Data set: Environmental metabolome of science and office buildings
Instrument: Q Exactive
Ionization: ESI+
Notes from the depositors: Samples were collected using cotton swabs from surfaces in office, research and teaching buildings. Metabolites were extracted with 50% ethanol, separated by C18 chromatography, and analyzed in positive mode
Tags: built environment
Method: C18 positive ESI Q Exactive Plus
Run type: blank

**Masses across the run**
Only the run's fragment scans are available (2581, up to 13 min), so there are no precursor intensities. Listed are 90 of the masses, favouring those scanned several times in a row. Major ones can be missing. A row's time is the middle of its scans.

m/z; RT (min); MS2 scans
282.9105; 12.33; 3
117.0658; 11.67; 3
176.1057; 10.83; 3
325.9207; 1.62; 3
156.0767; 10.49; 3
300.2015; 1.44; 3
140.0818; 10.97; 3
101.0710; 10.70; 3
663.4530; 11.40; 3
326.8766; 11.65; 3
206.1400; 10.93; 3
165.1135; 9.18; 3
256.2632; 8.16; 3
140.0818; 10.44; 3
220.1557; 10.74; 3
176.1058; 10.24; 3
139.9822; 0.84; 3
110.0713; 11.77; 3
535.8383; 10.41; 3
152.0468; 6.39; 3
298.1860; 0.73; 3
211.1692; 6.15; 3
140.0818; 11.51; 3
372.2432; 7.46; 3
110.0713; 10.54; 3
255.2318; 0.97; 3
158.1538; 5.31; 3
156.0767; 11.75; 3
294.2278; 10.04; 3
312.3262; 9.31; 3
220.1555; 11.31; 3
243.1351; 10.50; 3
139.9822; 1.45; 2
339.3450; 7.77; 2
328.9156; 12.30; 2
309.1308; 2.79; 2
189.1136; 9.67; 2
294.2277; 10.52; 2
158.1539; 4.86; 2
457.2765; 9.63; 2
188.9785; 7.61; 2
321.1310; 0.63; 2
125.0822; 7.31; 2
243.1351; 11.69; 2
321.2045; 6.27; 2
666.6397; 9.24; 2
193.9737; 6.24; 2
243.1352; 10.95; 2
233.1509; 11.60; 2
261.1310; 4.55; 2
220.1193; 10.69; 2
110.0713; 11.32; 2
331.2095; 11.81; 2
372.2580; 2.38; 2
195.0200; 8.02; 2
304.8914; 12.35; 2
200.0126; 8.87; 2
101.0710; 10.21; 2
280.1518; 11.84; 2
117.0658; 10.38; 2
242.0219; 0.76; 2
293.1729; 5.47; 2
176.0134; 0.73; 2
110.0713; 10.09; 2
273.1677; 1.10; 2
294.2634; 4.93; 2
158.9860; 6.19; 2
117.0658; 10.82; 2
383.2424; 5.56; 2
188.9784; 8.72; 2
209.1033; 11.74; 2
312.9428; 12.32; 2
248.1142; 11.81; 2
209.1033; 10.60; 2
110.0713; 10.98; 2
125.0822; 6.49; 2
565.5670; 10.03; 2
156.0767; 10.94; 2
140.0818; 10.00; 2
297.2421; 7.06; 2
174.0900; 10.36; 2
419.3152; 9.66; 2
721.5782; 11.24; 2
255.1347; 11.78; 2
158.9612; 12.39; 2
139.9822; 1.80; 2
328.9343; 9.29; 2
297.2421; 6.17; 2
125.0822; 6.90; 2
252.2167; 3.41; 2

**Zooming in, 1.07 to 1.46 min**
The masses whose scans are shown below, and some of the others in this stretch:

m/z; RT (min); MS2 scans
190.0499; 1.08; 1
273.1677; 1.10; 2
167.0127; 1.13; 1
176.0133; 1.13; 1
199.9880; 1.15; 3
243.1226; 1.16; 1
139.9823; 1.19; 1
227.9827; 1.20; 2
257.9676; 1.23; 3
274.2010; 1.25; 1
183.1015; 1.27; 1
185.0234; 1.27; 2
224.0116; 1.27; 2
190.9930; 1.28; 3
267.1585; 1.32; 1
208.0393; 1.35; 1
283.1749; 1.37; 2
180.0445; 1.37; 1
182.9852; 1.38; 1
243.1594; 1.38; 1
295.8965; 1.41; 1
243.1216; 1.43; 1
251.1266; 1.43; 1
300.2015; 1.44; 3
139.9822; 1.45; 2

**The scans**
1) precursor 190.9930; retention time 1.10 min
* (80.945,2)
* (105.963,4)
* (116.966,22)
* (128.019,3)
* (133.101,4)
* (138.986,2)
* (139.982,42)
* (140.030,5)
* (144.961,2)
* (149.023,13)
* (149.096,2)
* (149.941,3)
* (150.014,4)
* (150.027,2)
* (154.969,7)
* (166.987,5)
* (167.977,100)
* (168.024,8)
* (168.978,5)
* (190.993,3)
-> Likely inorganic or metal-containing ion. (p = 0.80)

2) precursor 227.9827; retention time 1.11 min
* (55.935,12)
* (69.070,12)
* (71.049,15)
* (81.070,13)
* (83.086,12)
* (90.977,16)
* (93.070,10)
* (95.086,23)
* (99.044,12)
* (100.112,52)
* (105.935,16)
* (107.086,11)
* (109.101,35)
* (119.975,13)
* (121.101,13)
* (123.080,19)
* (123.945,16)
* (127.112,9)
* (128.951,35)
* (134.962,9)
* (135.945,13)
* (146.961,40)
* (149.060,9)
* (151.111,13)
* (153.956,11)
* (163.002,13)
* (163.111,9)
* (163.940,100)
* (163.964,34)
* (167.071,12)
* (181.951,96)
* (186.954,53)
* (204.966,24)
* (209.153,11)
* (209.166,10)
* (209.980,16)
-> Reads as iron adduct ion (FeC6H8N2O4+). (p = 0.87)

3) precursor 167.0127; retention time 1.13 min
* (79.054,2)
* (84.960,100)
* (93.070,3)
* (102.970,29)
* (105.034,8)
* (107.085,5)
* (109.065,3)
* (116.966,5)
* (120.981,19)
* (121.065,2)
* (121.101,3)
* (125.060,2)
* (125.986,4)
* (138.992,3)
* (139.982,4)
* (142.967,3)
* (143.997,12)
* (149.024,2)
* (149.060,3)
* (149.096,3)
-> Likely inorganic or metal-containing ion. (p = 0.80)

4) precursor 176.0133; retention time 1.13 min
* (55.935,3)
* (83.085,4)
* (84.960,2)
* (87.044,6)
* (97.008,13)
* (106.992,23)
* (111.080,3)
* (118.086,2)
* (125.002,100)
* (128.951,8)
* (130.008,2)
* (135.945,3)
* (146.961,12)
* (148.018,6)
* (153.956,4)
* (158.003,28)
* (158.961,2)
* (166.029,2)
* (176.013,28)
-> Losses from the precursor: H2O to 158.003.

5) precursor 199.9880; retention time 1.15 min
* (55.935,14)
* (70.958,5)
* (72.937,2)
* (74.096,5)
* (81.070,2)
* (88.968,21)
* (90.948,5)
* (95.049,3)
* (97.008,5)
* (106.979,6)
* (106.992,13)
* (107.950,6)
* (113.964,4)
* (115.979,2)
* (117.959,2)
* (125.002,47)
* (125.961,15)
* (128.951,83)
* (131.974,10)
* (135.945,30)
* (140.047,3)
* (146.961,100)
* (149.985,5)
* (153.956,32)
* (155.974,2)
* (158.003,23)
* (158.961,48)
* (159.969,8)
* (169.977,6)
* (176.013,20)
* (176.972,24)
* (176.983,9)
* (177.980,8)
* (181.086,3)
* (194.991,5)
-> Reads as iron adduct ion (FeC5H8N2O3+). (p = 0.95)

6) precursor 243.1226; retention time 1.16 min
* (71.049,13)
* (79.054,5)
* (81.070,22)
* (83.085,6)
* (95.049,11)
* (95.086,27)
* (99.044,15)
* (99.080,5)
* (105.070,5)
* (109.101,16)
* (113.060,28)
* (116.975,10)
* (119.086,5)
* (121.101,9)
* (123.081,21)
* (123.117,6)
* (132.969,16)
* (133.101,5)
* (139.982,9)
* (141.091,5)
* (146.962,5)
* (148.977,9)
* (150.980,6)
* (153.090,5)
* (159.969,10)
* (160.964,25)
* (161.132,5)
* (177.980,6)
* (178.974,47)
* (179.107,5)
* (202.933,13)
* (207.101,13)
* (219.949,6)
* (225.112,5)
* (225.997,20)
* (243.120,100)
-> Losses from the precursor: 2 H2O to 207.101, CH2O2 + H2O to 179.107, C6H10O5 to 81.070. Low-mass fragments fit 141.091 C8H13O2+, 133.101 C10H13+, 123.117 C9H15+, 123.081 C8H11O+, 121.101 C9H13+, 119.086 C9H11+, 113.060 C6H9O2+, 109.101 C8H13+, 105.070 C8H9+, 99.080 C6H11O+, 99.044 C5H7O2+, 95.086 C7H11+, 95.049 C6H7O+, 83.085 C6H11+, 81.070 C6H9+, 79.054 C6H7+, 71.049 C4H7O+.

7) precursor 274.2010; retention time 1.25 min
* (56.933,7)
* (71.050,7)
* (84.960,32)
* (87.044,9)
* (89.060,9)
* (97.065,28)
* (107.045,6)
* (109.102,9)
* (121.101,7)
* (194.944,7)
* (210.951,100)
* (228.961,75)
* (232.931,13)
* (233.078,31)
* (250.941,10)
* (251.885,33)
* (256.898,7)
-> Ion formula C14H28NO4+; adduct and structure open. A better scan would help confirm this. Much of the strong signal is not assigned to this ion.

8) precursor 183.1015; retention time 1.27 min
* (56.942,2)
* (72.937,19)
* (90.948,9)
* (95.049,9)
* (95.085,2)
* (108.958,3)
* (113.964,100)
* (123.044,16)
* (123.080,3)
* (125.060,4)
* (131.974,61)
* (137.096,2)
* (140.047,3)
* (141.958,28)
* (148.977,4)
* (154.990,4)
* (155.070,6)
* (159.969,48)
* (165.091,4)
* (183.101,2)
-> C10H15O3+; most likely C10H14O3 as [M+H]+. No structure assigned. Much of the strong signal is not assigned to this ion.

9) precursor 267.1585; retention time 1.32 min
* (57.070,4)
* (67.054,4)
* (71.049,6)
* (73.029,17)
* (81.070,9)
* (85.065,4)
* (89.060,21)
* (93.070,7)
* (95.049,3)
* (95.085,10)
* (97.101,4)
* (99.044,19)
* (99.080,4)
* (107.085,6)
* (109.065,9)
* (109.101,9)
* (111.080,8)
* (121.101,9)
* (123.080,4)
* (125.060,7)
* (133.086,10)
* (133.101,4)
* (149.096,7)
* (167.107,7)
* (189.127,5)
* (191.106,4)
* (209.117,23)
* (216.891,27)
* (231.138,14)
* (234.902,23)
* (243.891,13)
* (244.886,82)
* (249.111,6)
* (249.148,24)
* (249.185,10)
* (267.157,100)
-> Losses from the precursor: H2O to 249.148, 2 H2O to 231.138, C6H10O4 to 121.101. Low-mass fragments fit 149.096 C10H13O+, 133.086 C6H13O3+, 125.060 C7H9O2+, 121.101 C9H13+, 111.080 C7H11O+, 109.101 C8H13+, 109.065 C7H9O+, 107.085 C8H11+, 99.044 C5H7O2+, 95.085 C7H11+, 93.070 C7H9+, 89.060 C4H9O2+, 81.070 C6H9+, 73.029 C3H5O2+, 71.049 C4H7O+. Possible markers: 89.060 (polyethylene glycol unit).

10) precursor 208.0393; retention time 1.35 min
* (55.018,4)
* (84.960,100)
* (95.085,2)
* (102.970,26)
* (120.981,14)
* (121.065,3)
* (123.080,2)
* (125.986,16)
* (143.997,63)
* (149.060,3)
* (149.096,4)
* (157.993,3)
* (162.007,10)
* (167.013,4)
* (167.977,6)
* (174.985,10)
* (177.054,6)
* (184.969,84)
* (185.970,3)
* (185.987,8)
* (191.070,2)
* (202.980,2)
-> Reads as calcium adduct ion (CaC7H10N3O2+). (p = 0.66)

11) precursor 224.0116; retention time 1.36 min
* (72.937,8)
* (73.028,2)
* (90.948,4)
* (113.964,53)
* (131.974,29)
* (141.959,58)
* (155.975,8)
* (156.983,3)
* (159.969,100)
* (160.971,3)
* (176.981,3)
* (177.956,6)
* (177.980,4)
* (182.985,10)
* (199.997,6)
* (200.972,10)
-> Likely inorganic or metal-containing ion. (p = 0.80)

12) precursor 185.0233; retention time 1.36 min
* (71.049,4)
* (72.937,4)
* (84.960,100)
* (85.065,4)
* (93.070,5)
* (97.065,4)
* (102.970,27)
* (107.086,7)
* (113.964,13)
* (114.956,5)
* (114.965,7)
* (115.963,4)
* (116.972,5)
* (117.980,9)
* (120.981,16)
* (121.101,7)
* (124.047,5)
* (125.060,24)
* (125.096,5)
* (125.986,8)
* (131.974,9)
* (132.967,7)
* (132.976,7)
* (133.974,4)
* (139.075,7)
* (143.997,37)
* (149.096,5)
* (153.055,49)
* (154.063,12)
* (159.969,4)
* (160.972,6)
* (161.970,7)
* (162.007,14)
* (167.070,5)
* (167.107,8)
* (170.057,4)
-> No confident match or formula.

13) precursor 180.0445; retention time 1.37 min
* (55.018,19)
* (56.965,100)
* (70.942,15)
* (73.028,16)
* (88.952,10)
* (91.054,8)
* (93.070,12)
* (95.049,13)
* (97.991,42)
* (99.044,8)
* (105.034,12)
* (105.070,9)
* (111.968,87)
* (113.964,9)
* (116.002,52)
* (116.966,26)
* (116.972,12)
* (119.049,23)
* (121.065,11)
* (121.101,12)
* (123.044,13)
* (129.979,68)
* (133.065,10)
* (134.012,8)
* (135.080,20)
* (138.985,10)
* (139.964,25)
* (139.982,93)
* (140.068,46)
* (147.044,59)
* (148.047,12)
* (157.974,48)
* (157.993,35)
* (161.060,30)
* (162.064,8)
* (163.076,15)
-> Tentative composition C12H6NO+. Possibly formed in the source. Much of the strong signal is not assigned to this ion.

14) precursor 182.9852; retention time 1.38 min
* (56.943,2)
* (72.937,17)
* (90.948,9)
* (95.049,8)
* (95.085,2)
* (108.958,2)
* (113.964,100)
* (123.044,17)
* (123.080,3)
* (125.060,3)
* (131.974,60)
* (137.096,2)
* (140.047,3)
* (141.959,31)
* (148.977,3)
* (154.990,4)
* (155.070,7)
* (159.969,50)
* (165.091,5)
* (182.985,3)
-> Likely inorganic or metal-containing ion. (p = 0.80)

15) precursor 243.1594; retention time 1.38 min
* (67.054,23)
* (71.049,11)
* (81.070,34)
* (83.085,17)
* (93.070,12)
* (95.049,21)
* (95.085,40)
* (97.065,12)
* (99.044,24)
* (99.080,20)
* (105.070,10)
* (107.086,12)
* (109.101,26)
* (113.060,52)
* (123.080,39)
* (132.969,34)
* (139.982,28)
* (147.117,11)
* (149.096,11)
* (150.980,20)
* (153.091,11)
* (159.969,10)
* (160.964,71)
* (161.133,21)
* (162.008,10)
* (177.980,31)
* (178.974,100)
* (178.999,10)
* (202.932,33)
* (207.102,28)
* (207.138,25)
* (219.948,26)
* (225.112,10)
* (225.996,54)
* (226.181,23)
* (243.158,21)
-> Ion formula C13H23O4+; adduct and structure open. A better scan would help confirm this.

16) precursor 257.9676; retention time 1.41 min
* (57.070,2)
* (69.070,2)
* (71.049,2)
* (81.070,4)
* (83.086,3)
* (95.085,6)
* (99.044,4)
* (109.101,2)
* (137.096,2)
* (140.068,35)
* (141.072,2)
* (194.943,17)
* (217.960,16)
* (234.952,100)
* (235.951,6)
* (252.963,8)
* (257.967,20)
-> Likely inorganic or metal-containing ion. A better scan would help confirm this. (p = 0.78)

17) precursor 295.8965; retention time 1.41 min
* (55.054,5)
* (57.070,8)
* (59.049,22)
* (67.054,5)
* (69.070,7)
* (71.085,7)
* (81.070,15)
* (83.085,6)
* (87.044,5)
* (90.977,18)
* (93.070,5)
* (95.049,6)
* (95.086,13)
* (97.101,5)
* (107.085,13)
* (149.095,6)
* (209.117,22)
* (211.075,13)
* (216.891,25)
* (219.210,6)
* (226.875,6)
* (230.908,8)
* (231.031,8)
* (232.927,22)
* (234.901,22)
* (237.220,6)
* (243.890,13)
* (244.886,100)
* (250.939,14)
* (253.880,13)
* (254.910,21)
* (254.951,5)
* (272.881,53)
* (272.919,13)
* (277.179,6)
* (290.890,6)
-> Likely inorganic or metal-containing ion. (p = 0.80)

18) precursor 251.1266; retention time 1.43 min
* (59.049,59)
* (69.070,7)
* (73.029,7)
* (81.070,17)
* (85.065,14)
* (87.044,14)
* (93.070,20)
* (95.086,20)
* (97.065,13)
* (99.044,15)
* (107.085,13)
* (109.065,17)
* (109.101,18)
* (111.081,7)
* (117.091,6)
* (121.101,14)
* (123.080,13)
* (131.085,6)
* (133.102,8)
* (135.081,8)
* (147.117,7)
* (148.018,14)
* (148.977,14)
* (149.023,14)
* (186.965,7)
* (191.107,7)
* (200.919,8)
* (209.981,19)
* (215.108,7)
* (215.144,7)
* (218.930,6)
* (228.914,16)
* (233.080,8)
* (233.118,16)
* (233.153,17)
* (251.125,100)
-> Losses from the precursor: C2H4O2 to 191.107. Low-mass fragments fit 147.117 C11H15+, 135.081 C9H11O+, 133.102 C10H13+, 131.085 C10H11+, 123.080 C8H11O+, 121.101 C9H13+, 117.091 C6H13O2+, 111.081 C7H11O+, 109.101 C8H13+, 109.065 C7H9O+, 107.085 C8H11+, 99.044 C5H7O2+, 97.065 C6H9O+, 95.086 C7H11+, 93.070 C7H9+, 87.044 C4H7O2+, 85.065 C5H9O+, 81.070 C6H9+, 73.029 C3H5O2+, 69.070 C5H9+, 59.049 C3H7O+.

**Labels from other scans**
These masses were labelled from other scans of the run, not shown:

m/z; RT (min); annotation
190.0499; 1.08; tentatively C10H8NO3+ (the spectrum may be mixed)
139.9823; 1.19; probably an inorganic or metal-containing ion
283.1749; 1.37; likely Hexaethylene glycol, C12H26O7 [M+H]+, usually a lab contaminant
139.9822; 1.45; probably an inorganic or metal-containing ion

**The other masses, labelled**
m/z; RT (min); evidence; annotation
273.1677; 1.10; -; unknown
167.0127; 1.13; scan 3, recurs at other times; probably an inorganic or metal-containing ion (perhaps background, or a peak's tail)
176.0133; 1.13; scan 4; unknown
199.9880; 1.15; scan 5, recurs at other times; probably an iron adduct ion (perhaps background, or a peak's tail)
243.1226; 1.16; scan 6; unknown
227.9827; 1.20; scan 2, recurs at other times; probably an iron adduct ion (perhaps background, or a peak's tail)
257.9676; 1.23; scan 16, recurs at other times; probably an inorganic or metal-containing ion (perhaps background, or a peak's tail)
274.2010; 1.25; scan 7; probably C14H28NO4+ (the spectrum may be mixed)
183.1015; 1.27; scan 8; probably C10H14O3 [M+H]+ (the spectrum may be mixed)
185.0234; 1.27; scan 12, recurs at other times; unknown (perhaps background, or a peak's tail)
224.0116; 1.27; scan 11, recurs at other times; probably an inorganic or metal-containing ion (perhaps background, or a peak's tail)
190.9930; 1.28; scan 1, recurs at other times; probably an inorganic or metal-containing ion (perhaps background, or a peak's tail)
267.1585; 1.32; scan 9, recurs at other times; unknown (perhaps background, or a peak's tail)
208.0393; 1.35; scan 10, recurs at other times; probably a calcium adduct ion (perhaps background, or a peak's tail)
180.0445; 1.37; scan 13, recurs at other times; tentatively C12H6NO+ (the spectrum may be mixed) (perhaps background, or a peak's tail)
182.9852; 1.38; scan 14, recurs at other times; probably an inorganic or metal-containing ion (perhaps background, or a peak's tail)
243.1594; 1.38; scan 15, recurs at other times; probably C13H23O4+ (perhaps background, or a peak's tail)
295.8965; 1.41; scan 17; probably an inorganic or metal-containing ion
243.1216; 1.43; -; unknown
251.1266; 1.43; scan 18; unknown
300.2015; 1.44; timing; probably [M+NH4]+ of the molecule that gives 283.1749 (likely Hexaethylene glycol), usually a lab contaminant

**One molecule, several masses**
- At 1.37 min, 2 masses probably come from one molecule, likely Hexaethylene glycol (C12H26O7), usually a lab contaminant: 283.1749 [M+H]+ and 300.2015 [M+NH4]+.